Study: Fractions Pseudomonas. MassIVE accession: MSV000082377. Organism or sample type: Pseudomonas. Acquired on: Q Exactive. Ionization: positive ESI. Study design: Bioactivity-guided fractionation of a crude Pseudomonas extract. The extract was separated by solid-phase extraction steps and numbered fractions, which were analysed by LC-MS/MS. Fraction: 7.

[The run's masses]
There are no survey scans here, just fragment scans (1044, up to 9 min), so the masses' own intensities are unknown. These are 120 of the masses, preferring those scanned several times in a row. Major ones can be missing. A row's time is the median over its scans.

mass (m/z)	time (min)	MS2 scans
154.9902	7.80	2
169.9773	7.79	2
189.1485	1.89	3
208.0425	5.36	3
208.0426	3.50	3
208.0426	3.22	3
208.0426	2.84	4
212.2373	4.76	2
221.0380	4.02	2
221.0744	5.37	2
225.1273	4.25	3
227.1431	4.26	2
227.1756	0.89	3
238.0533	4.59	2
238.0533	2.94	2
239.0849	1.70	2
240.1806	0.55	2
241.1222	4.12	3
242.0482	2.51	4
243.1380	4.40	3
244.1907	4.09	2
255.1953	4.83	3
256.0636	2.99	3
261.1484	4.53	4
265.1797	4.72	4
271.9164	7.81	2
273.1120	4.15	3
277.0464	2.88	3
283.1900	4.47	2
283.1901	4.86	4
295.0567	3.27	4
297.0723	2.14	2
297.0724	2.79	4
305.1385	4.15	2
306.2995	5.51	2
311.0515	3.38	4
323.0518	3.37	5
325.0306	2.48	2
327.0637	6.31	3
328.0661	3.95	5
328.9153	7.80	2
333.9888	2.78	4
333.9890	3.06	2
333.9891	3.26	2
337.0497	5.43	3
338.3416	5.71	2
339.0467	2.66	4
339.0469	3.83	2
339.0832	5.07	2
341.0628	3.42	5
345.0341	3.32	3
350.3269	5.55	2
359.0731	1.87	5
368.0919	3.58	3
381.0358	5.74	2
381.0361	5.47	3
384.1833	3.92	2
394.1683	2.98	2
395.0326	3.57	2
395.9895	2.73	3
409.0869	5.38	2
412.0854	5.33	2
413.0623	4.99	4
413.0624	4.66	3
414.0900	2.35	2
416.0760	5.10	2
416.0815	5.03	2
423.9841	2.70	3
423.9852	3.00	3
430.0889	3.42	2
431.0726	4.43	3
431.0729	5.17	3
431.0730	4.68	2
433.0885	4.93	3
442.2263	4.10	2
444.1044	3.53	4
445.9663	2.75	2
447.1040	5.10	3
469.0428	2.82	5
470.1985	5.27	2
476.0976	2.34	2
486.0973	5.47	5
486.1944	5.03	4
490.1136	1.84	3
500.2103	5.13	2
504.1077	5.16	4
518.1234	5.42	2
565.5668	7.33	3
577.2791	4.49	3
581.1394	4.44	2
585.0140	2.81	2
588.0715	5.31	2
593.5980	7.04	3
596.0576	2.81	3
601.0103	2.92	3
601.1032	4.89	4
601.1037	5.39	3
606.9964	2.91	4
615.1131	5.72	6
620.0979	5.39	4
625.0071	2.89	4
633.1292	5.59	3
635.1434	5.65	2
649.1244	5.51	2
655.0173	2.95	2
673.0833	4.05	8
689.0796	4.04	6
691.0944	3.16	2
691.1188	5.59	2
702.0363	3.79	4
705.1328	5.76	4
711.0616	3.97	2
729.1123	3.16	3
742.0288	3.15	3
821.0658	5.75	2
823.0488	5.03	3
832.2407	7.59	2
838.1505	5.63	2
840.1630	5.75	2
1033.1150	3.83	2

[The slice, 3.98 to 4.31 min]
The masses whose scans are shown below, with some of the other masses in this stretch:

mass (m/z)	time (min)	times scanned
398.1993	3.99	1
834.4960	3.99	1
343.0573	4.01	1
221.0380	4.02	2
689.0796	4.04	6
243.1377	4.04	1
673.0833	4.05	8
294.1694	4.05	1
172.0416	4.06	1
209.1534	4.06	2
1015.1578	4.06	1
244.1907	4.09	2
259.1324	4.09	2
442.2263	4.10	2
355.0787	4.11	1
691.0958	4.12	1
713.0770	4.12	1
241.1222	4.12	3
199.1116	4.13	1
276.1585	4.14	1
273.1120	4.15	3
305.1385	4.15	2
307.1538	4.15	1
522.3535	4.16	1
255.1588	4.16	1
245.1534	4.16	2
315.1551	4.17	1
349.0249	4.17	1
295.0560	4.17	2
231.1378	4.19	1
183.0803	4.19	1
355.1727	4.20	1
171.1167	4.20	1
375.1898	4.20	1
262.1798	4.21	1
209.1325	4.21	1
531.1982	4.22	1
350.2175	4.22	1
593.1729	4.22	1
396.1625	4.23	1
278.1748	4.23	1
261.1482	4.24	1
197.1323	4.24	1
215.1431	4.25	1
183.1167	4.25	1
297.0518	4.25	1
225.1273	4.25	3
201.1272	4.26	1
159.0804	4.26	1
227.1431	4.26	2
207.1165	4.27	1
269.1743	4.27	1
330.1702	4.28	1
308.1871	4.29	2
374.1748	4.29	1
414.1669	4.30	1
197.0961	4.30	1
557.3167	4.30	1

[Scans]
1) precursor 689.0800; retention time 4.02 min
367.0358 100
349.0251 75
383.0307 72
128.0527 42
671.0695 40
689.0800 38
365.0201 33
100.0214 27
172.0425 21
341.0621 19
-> Losses from the precursor: H2O to 671.0695. No confident formula. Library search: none.

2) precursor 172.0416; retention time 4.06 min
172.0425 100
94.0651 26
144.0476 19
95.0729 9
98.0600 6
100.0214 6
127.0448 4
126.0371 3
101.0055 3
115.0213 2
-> The ion is C7H10NO2S+. Estimated probability 0.97.
Assigned peaks: 172.0425 C7H10NO2S+ (precursor) | 144.0476 C6H10NOS+ (loss of CO) | 126.0371 C6H8NS+ (loss of CH2O2) | 115.0213 C5H7OS+ (loss of C2H3NO) | 101.0055 C4H5OS+ (loss of C3H5NO) | 100.0214 C4H6NS+ (loss of C3H4O2) | 98.0600 C5H8NO+ (loss of C2H2OS) | 94.0651 C6H8N+ (loss of CH2O2S)

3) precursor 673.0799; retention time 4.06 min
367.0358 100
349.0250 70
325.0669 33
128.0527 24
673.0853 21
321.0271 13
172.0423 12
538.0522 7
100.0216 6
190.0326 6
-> Level 4: C18H29N2O21PS | [M+H]+.
Assigned peaks: 673.0853 C18H30N2O21PS+ (precursor) | 190.0326 C10H8NOS+ | 172.0423 C7H10NO2S+ | 128.0527 C6H10NS+ | 100.0216 C4H6NS+

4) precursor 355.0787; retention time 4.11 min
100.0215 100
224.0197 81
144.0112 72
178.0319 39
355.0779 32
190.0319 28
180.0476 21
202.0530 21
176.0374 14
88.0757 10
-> C15H19N2O4S2+; most likely C15H18N2O4S2 as [M+H]+. No structure assigned. Estimated probability 0.97.
Structure candidates for C15H18N2O4S2 [M+H]+, most likely first: COC1(C(=O)O)CSC(C2CSC(c3ccccc3O)=N2)N1C (in silico) 0.19 | not listed 0.81
Assigned peaks: 355.0779 C15H19N2O4S2+ (precursor) | 224.0197 C10H10NOS2+ (loss of C5H9NO3) | 202.0530 C8H12NO3S+ (loss of C7H7NOS) | 190.0319 C10H8NOS+ (loss of C5H11NO3S) | 180.0476 C9H10NOS+ (loss of C6H9NO3S) | 178.0319 C9H8NOS+ (loss of C6H11NO3S) | 176.0374 C6H10NO3S+ (loss of C9H9NOS) | 144.0112 C5H6NO2S+ | 100.0215 C4H6NS+ | 88.0757 C4H10NO+

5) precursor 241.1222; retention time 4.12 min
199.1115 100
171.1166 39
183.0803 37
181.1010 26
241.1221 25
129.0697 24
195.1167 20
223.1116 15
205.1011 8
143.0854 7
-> The ion is C16H17O2+. Estimated probability 1.00.
Assigned peaks: 241.1221 C16H17O2+ (precursor) | 223.1116 C16H15O+ (loss of H2O) | 205.1011 C16H13+ (loss of 2 H2O) | 199.1115 C14H15O+ (loss of C2H2O) | 195.1167 C15H15+ (loss of CH2O2) | 183.0803 C13H11O+ (loss of C3H6O) | 181.1010 C14H13+ (loss of C2H4O2) | 171.1166 C13H15+ (loss of C3H2O2) | 143.0854 C11H11+ (loss of C5H6O2) | 129.0697 C10H9+ (loss of C6H8O2)

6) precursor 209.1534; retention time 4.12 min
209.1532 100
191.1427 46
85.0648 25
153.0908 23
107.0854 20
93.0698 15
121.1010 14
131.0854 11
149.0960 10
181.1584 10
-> The ion is C13H21O2+. Estimated probability 1.00.
Assigned peaks: 209.1532 C13H21O2+ (precursor) | 191.1427 C13H19O+ (loss of H2O) | 181.1584 C12H21O+ (loss of CO) | 153.0908 C9H13O2+ (loss of C4H8) | 149.0960 C10H13O+ (loss of C3H8O) | 131.0854 C10H11+ | 121.1010 C9H13+ (loss of C4H8O2) | 107.0854 C8H11+ (loss of C5H10O2) | 93.0698 C7H9+ (loss of C6H12O2) | 85.0648 C5H9O+ (loss of C8H12O)

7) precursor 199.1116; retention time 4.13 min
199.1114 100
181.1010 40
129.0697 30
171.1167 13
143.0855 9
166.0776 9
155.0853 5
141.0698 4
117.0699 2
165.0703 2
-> The ion is C14H15O+. Estimated probability 1.00.
Assigned peaks: 199.1114 C14H15O+ (precursor) | 181.1010 C14H13+ (loss of H2O) | 171.1167 C13H15+ (loss of CO) | 166.0776 C13H10+• | 165.0703 C13H9+ | 155.0853 C12H11+ (loss of C2H4O) | 143.0855 C11H11+ (loss of C3H4O) | 141.0698 C11H9+ (loss of C3H6O) | 129.0697 C10H9+ (loss of C4H6O) | 117.0699 C9H9+ (loss of C5H6O)

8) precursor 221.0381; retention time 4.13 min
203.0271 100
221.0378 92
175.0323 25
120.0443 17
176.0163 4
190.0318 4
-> C10H9N2O2S+; most likely C10H8N2O2S as [M+H]+. No structure assigned. Estimated probability 0.88.
Structure candidates for C10H8N2O2S [M+H]+, most likely first: ON=Cc1csc(-c2ccccc2O)n1 (in silico) 0.16 | not listed 0.84
Assigned peaks: 221.0378 C10H9N2O2S+ (precursor) | 203.0271 C10H7N2OS+ (loss of H2O) | 176.0163 C9H6NOS+ (loss of CH3NO) | 175.0323 C9H7N2S+ (loss of CH2O2) | 120.0443 C7H6NO+ (loss of C3H3NOS)

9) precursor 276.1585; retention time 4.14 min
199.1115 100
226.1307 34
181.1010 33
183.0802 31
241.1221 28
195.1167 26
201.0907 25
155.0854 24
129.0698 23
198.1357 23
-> C16H22NO3+; most likely C16H18O3 as [M+NH4]+. No structure assigned. Estimated probability 0.91.
Assigned peaks: 241.1221 C16H17O2+ (loss of H2O + NH3) | 201.0907 C13H13O2+ (loss of C3H9NO) | 199.1115 C14H15O+ (loss of C2H7NO2) | 195.1167 C15H15+ | 183.0802 C13H11O+ | 181.1010 C14H13+ | 155.0854 C12H11+ (loss of C4H11NO3) | 129.0698 C10H9+ (loss of C6H13NO3)

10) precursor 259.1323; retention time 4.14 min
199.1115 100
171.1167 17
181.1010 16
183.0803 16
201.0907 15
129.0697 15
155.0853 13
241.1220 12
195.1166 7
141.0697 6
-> Comes out with scan 9, and together they fit one molecule, C16H18O3, as [M+NH4]+ there and [M+H]+ here. The ion is then C16H19O3+.
Assigned peaks: 241.1220 C16H17O2+ (loss of H2O) | 201.0907 C13H13O2+ (loss of C3H6O) | 199.1115 C14H15O+ (loss of C2H4O2) | 195.1166 C15H15+ (loss of CH2O2 + H2O) | 183.0803 C13H11O+ (loss of C3H8O2) | 181.1010 C14H13+ (loss of C2H6O3) | 171.1167 C13H15+ (loss of C3H4O3) | 155.0853 C12H11+ (loss of C4H8O3) | 141.0697 C11H9+ (loss of C5H10O3) | 129.0697 C10H9+ (loss of C6H10O3)

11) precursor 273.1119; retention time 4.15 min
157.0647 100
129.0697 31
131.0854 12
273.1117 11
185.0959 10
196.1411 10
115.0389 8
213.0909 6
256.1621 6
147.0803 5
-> The ion is C16H17O4+. Estimated probability 1.00.
Assigned peaks: 273.1117 C16H17O4+ (precursor) | 213.0909 C14H13O2+ (loss of C2H4O2) | 185.0959 C13H13O+ (loss of C3H4O3) | 157.0647 C11H9O+ (loss of C5H8O3) | 147.0803 C10H11O+ (loss of C6H6O3) | 131.0854 C10H11+ (loss of C6H6O4) | 129.0697 C10H9+ (loss of C6H8O4) | 115.0389 C5H7O3+ (loss of C11H10O)

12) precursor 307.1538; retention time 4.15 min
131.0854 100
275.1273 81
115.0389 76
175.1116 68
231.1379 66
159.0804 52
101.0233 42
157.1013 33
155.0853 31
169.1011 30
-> The ion is C17H23O5+. Estimated probability 0.99.
Assigned peaks: 275.1273 C16H19O4+ (loss of CH4O) | 231.1379 C15H19O2+ (loss of C2H4O3) | 175.1116 C12H15O+ (loss of C5H8O4) | 169.1011 C13H13+ (loss of C4H10O5) | 159.0804 C11H11O+ (loss of C6H12O4) | 157.1013 C12H13+ (loss of C5H10O5) | 155.0853 C12H11+ (loss of C5H12O5) | 131.0854 C10H11+ (loss of C7H12O5) | 115.0389 C5H7O3+ (loss of C12H16O2) | 101.0233 C4H5O3+

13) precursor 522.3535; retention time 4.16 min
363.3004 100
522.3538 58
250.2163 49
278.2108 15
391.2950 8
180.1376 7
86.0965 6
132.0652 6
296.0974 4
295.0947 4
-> By mass alone: 132.0652 C5H10NO3+, 86.0965 C5H12N+. Tentative formulas, best first: C26H53NO7P+ 0.27; C28H48N3O6+ 0.18. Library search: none.

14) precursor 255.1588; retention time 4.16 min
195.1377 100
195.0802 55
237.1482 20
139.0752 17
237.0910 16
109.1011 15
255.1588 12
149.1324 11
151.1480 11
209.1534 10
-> C14H23O4+; most likely C14H22O4 as [M+H]+. No structure assigned. Estimated probability 0.87.
Assigned peaks: 255.1588 C14H23O4+ (precursor) | 237.1482 C14H21O3+ (loss of H2O) | 209.1534 C13H21O2+ (loss of CH2O2) | 195.1377 C12H19O2+ (loss of C2H4O2) | 151.1480 C11H19+ (loss of C3H4O4) | 149.1324 C11H17+ (loss of C3H6O4) | 139.0752 C8H11O2+ (loss of C6H12O2) | 109.1011 C8H13+ (loss of C6H10O4)

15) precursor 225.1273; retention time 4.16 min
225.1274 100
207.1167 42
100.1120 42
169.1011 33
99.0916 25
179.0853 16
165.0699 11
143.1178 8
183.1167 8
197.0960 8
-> Best ion formula, uncertain: C16H17O+. Estimated probability 0.81.
Assigned peaks: 225.1274 C16H17O+ (precursor) | 207.1167 C16H15+ (loss of H2O) | 197.0960 C14H13O+ (loss of C2H4) | 183.1167 C14H15+ (loss of C2H2O) | 179.0853 C14H11+ (loss of C2H6O) | 169.1011 C13H13+ (loss of C3H4O) | 165.0699 C13H9+ (loss of C3H8O)

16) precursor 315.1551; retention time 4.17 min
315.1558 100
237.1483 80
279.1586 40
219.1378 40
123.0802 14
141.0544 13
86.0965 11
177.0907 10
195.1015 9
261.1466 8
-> By mass alone: 86.0965 C5H12N+. No confident formula. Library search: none.

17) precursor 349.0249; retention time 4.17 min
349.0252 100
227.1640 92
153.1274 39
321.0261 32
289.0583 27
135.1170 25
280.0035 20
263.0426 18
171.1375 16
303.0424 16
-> By mass alone: 135.1170 C10H15+. No confident formula. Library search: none.

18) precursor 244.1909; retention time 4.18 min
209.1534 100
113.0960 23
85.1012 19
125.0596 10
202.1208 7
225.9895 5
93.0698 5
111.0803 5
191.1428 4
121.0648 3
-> C13H26NO3+; most likely C13H22O3 as [M+NH4]+. No structure assigned. Estimated probability 0.97.
Assigned peaks: 209.1534 C13H21O2+ (loss of H2O + NH3) | 191.1428 C13H19O+ (loss of 2 H2O + NH3) | 125.0596 C7H9O2+ | 113.0960 C7H13O+ (loss of C6H13NO2) | 111.0803 C7H11O+ (loss of C6H15NO2) | 93.0698 C7H9+ | 85.1012 C6H13+ (loss of C7H13NO3)

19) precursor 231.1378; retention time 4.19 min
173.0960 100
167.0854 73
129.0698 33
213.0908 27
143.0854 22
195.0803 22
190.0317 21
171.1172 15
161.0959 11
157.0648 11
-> The ion is C15H19O2+. Estimated probability 0.99.
Assigned peaks: 173.0960 C12H13O+ (loss of C3H6O) | 171.1172 C13H15+ (loss of C2H4O2) | 167.0854 C13H11+ | 161.0959 C11H13O+ (loss of C4H6O) | 157.0648 C11H9O+ (loss of C4H10O) | 143.0854 C11H11+ (loss of C4H8O2) | 129.0698 C10H9+ (loss of C5H10O2)

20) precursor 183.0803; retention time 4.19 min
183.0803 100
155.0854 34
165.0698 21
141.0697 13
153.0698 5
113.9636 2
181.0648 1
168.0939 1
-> The ion is C13H11O+. Estimated probability 1.00.
Structure candidates for C13H10O [M+H]+, most likely first: Fluorenol, OC1c2ccccc2-c2ccccc21 0.05 | 1,3-dihydrocyclopenta[b]naphthalen-2-one, O=C1Cc2cc3ccccc3cc2C1 0.04 | 1H-benzo[h]isochromene, C1=Cc2ccc3ccccc3c2CO1 0.04 | 1,3-dihydrophenalen-2-one, O=C1Cc2cccc3cccc(c23)C1 0.04 | not listed 0.83
Assigned peaks: 183.0803 C13H11O+ (precursor) | 165.0698 C13H9+ (loss of H2O) | 155.0854 C12H11+ (loss of CO) | 153.0698 C12H9+ (loss of CH2O) | 141.0697 C11H9+ (loss of C2H2O)

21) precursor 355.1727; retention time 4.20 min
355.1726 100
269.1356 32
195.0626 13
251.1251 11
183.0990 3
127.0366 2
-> C16H28NaO7+; most likely C16H28O7 as [M+Na]+. No structure assigned. Estimated probability 0.98.
Structure candidates for C16H28O7 [M+Na]+, most likely first: CCCCCC(O)CC(=O)OC(C)CC(=O)OC(C)CC(=O)O (in silico) 0.13 | not listed 0.87
Assigned peaks: 355.1726 C16H28NaO7+ (precursor) | 269.1356 C12H22NaO5+ (loss of C4H6O2) | 251.1251 C12H20NaO4+ (loss of C4H8O3) | 195.0626 C8H12NaO4+ (loss of C8H16O3) | 183.0990 C8H16NaO3+ (loss of C8H12O4) | 127.0366 C4H8NaO3+

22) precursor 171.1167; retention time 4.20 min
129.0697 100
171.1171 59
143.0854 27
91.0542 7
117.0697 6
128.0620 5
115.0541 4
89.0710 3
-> The ion is C13H15+. Estimated probability 0.99.
Assigned peaks: 171.1171 C13H15+ (precursor) | 143.0854 C11H11+ (loss of C2H4) | 129.0697 C10H9+ (loss of C3H6) | 117.0697 C9H9+ (loss of C4H6) | 91.0542 C7H7+ (loss of C6H8)

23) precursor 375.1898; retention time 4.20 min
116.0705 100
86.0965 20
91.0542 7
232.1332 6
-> C20H27N2O5+; most likely C20H26N2O5 as [M+H]+. No structure assigned. Estimated probability 0.98. Likely class: Carboxylic acids and derivatives.
Assigned peaks: 232.1332 C14H18NO2+ (loss of C6H9NO3) | 116.0705 C5H10NO2+ | 91.0542 C7H7+ | 86.0965 C5H12N+

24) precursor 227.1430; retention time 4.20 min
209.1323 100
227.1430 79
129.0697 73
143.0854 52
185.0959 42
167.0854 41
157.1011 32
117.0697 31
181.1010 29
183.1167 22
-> The ion is C16H19O+. Estimated probability 1.00.
Assigned peaks: 227.1430 C16H19O+ (precursor) | 209.1323 C16H17+ (loss of H2O) | 185.0959 C13H13O+ (loss of C3H6) | 183.1167 C14H15+ (loss of C2H4O) | 181.1010 C14H13+ (loss of C2H6O) | 167.0854 C13H11+ (loss of C3H8O) | 157.1011 C12H13+ (loss of C4H6O) | 143.0854 C11H11+ (loss of C5H8O) | 129.0697 C10H9+ (loss of C6H10O) | 117.0697 C9H9+ (loss of C7H10O)

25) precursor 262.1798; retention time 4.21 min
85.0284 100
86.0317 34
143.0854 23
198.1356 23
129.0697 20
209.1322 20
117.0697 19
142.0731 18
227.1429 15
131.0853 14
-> Best ion formula, uncertain: C16H24NO2+. Estimated probability 0.81.
Assigned peaks: 227.1429 C16H19O+ (loss of H2O + NH3) | 209.1322 C16H17+ (loss of 2 H2O + NH3) | 143.0854 C11H11+ (loss of C5H13NO2) | 131.0853 C10H11+ (loss of C6H13NO2) | 129.0697 C10H9+ (loss of C6H15NO2) | 117.0697 C9H9+ (loss of C7H15NO2) | 85.0284 C4H5O2+ (loss of C12H19N)

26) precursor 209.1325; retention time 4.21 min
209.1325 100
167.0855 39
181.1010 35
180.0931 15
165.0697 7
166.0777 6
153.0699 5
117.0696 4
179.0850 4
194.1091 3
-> The ion is C16H17+. Estimated probability 0.99.
Assigned peaks: 209.1325 C16H17+ (precursor) | 181.1010 C14H13+ (loss of C2H4) | 180.0931 C14H12+• | 179.0850 C14H11+ (loss of C2H6) | 167.0855 C13H11+ (loss of C3H6) | 166.0777 C13H10+• | 165.0697 C13H9+ (loss of C3H8) | 153.0699 C12H9+ (loss of C4H8) | 117.0696 C9H9+ (loss of C7H8)

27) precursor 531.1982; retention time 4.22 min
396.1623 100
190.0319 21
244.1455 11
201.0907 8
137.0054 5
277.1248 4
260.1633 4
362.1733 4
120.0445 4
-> Tentative formulas, best first: C27H35N2O5S2+ 0.17. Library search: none.

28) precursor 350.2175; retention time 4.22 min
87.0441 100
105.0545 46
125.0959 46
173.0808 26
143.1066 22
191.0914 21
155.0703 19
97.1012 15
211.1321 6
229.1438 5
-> Elutes with scan 21, and together they fit one molecule, C16H28O7, as [M+Na]+ there and [M+NH4]+ here. That would make the ion C16H32NO7+.
Assigned peaks: 229.1438 C12H21O4+ (loss of C4H11NO3) | 191.0914 C8H15O5+ (loss of C8H17NO2) | 173.0808 C8H13O4+ (loss of C8H19NO3) | 155.0703 C8H11O3+ | 143.1066 C8H15O2+ | 125.0959 C8H13O+ | 105.0545 C4H9O3+ | 97.1012 C7H13+ | 87.0441 C4H7O2+

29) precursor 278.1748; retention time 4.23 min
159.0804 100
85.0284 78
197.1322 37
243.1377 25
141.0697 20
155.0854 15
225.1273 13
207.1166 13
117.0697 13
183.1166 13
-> The ion is C16H24NO3+. Estimated probability 1.00.
Assigned peaks: 243.1377 C16H19O2+ (loss of H2O + NH3) | 225.1273 C16H17O+ (loss of 2 H2O + NH3) | 207.1166 C16H15+ | 197.1322 C15H17+ | 183.1166 C14H15+ | 159.0804 C11H11O+ (loss of C5H13NO2) | 141.0697 C11H9+ | 117.0697 C9H9+ (loss of C7H15NO3) | 85.0284 C4H5O2+ (loss of C12H19NO)

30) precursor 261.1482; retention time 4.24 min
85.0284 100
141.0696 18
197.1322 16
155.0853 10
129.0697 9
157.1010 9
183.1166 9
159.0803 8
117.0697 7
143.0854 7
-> The ion is C16H21O3+. Estimated probability 1.00.
Assigned peaks: 197.1322 C15H17+ (loss of CH2O2 + H2O) | 183.1166 C14H15+ (loss of C2H6O3) | 159.0803 C11H11O+ (loss of C5H10O2) | 157.1010 C12H13+ (loss of C4H8O3) | 155.0853 C12H11+ (loss of C4H10O3) | 143.0854 C11H11+ (loss of C5H10O3) | 141.0696 C11H9+ (loss of C5H12O3) | 129.0697 C10H9+ (loss of C6H12O3) | 117.0697 C9H9+ (loss of C7H12O3) | 85.0284 C4H5O2+ (loss of C12H16O)

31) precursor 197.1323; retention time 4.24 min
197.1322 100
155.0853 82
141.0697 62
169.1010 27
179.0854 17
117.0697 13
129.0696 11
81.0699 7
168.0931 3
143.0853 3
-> The ion is C15H17+. Estimated probability 1.00.
Assigned peaks: 197.1322 C15H17+ (precursor) | 169.1010 C13H13+ (loss of C2H4) | 155.0853 C12H11+ (loss of C3H6) | 141.0697 C11H9+ (loss of C4H8) | 129.0696 C10H9+ (loss of C5H8) | 117.0697 C9H9+ (loss of C6H8) | 81.0699 C6H9+ (loss of C9H8)

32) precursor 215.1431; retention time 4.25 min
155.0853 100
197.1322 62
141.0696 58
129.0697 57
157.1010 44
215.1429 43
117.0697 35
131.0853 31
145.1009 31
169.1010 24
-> The ion is C15H19O+. Estimated probability 1.00.
Assigned peaks: 215.1429 C15H19O+ (precursor) | 197.1322 C15H17+ (loss of H2O) | 169.1010 C13H13+ (loss of C2H6O) | 157.1010 C12H13+ (loss of C3H6O) | 155.0853 C12H11+ (loss of C3H8O) | 145.1009 C11H13+ (loss of C4H6O) | 141.0696 C11H9+ (loss of C4H10O) | 131.0853 C10H11+ (loss of C5H8O) | 129.0697 C10H9+ (loss of C5H10O) | 117.0697 C9H9+ (loss of C6H10O)

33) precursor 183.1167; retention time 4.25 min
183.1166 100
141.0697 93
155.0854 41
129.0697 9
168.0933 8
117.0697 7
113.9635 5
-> The ion is C14H15+. Estimated probability 1.00.
Assigned peaks: 183.1166 C14H15+ (precursor) | 155.0854 C12H11+ (loss of C2H4) | 141.0697 C11H9+ (loss of C3H6) | 129.0697 C10H9+ (loss of C4H6) | 117.0697 C9H9+ (loss of C5H6)

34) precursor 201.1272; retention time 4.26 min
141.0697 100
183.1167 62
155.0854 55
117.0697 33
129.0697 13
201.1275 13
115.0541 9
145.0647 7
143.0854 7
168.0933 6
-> The ion is C14H17O+. Estimated probability 0.99.
Assigned peaks: 201.1275 C14H17O+ (precursor) | 183.1167 C14H15+ (loss of H2O) | 155.0854 C12H11+ (loss of C2H6O) | 145.0647 C10H9O+ (loss of C4H8) | 143.0854 C11H11+ (loss of C3H6O) | 141.0697 C11H9+ (loss of C3H8O) | 129.0697 C10H9+ (loss of C4H8O) | 117.0697 C9H9+ (loss of C5H8O) | 115.0541 C9H7+ (loss of C5H10O)

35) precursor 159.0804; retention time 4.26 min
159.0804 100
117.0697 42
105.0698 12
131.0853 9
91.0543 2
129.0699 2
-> The ion is C11H11O+. Possibly formed in the source. Estimated probability 0.99.
Assigned peaks: 159.0804 C11H11O+ (precursor) | 131.0853 C10H11+ (loss of CO) | 129.0699 C10H9+ (loss of CH2O) | 117.0697 C9H9+ (loss of C2H2O) | 105.0698 C8H9+ (loss of C3H2O) | 91.0543 C7H7+ (loss of C4H4O)

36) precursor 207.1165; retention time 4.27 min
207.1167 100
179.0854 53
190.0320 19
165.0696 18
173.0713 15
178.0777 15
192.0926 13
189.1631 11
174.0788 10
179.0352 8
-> Best ion formula, uncertain: C16H15+. Estimated probability 0.83.
Assigned peaks: 207.1167 C16H15+ (precursor) | 192.0926 C15H12+• | 179.0854 C14H11+ (loss of C2H4) | 178.0777 C14H10+• | 165.0696 C13H9+ (loss of C3H6)

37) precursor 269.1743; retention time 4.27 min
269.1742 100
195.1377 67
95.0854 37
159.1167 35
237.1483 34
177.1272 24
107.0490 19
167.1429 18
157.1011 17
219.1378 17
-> The ion is C15H25O4+. Estimated probability 1.00.
Assigned peaks: 269.1742 C15H25O4+ (precursor) | 237.1483 C14H21O3+ (loss of CH4O) | 219.1378 C14H19O2+ | 195.1377 C12H19O2+ (loss of C3H6O2) | 177.1272 C12H17O+ (loss of C3H8O3) | 167.1429 C11H19O+ (loss of C4H6O3) | 159.1167 C12H15+ | 157.1011 C12H13+ | 107.0490 C7H7O+ (loss of C8H18O3) | 95.0854 C7H11+ (loss of C8H14O4)

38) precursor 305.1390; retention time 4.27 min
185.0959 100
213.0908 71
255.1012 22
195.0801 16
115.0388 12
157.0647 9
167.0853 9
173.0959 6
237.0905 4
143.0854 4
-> C17H21O5+; most likely C17H20O5 as [M+H]+. No structure assigned. Estimated probability 0.85.
Assigned peaks: 255.1012 C16H15O3+ | 237.0905 C16H13O2+ | 213.0908 C14H13O2+ (loss of C3H8O3) | 195.0801 C14H11O+ | 185.0959 C13H13O+ (loss of C4H8O4) | 173.0959 C12H13O+ (loss of C5H8O4) | 167.0853 C13H11+ (loss of C4H10O5) | 157.0647 C11H9O+ (loss of C6H12O4) | 143.0854 C11H11+ (loss of C6H10O5) | 115.0388 C5H7O3+ (loss of C12H14O2)

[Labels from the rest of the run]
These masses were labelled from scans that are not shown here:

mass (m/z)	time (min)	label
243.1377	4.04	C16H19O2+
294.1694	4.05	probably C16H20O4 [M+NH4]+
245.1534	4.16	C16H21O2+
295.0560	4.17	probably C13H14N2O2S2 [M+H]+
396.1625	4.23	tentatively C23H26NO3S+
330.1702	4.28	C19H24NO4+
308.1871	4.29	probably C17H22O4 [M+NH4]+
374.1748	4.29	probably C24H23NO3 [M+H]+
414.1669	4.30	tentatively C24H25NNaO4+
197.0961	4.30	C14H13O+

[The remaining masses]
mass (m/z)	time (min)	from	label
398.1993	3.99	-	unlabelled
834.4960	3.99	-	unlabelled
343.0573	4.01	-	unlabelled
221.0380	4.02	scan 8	probably C10H8N2O2S [M+H]+
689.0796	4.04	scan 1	unlabelled
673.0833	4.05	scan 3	probably C18H29N2O21PS [M+H]+
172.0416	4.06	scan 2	C7H10NO2S+
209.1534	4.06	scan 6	C13H21O2+
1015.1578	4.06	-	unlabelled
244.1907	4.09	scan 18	probably C13H22O3 [M+NH4]+
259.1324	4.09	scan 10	probably C16H18O3 [M+H]+
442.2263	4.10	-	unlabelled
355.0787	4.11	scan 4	probably C15H18N2O4S2 [M+H]+
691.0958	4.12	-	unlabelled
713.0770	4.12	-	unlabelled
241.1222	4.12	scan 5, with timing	probably [M+H-H2O]+ of the molecule that gives 259.1324 (C16H18O3)
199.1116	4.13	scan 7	C14H15O+
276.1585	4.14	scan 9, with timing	probably [M+NH4]+ of the molecule that gives 259.1324 (C16H18O3)
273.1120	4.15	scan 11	C16H17O4+
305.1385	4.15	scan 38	probably C17H20O5 [M+H]+
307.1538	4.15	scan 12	C17H23O5+
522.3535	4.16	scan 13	unlabelled
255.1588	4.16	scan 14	probably C14H22O4 [M+H]+
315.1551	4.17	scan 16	unlabelled
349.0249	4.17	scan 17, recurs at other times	unlabelled (perhaps background, or a peak's tail)
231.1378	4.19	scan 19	C15H19O2+
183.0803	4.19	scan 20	C13H11O+
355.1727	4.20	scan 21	probably C16H28O7 [M+Na]+
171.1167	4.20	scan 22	C13H15+
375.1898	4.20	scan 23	probably C20H26N2O5 [M+H]+
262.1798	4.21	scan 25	tentatively C16H24NO2+
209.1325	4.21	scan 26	C16H17+
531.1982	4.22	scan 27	unlabelled
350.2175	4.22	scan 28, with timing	probably [M+NH4]+ of the molecule that gives 355.1727 (C16H28O7)
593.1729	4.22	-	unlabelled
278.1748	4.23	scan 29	C16H24NO3+
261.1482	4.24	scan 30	C16H21O3+
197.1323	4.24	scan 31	C15H17+
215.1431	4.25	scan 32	C15H19O+
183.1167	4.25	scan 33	C14H15+
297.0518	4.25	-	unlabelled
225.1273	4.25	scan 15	tentatively C16H17O+
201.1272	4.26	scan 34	C14H17O+
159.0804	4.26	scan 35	C11H11O+
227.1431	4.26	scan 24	C16H19O+
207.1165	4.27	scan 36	tentatively C16H15+
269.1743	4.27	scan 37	C15H25O4+
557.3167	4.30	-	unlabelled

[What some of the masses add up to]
- At 4.09 min, 3 masses probably come from one molecule, C16H18O3: 259.1324 [M+H]+, 276.1585 [M+NH4]+ and 241.1222 [M+H-H2O]+.
- At 4.20 min, 2 masses probably come from one molecule, C16H28O7: 355.1727 [M+Na]+ and 350.2175 [M+NH4]+.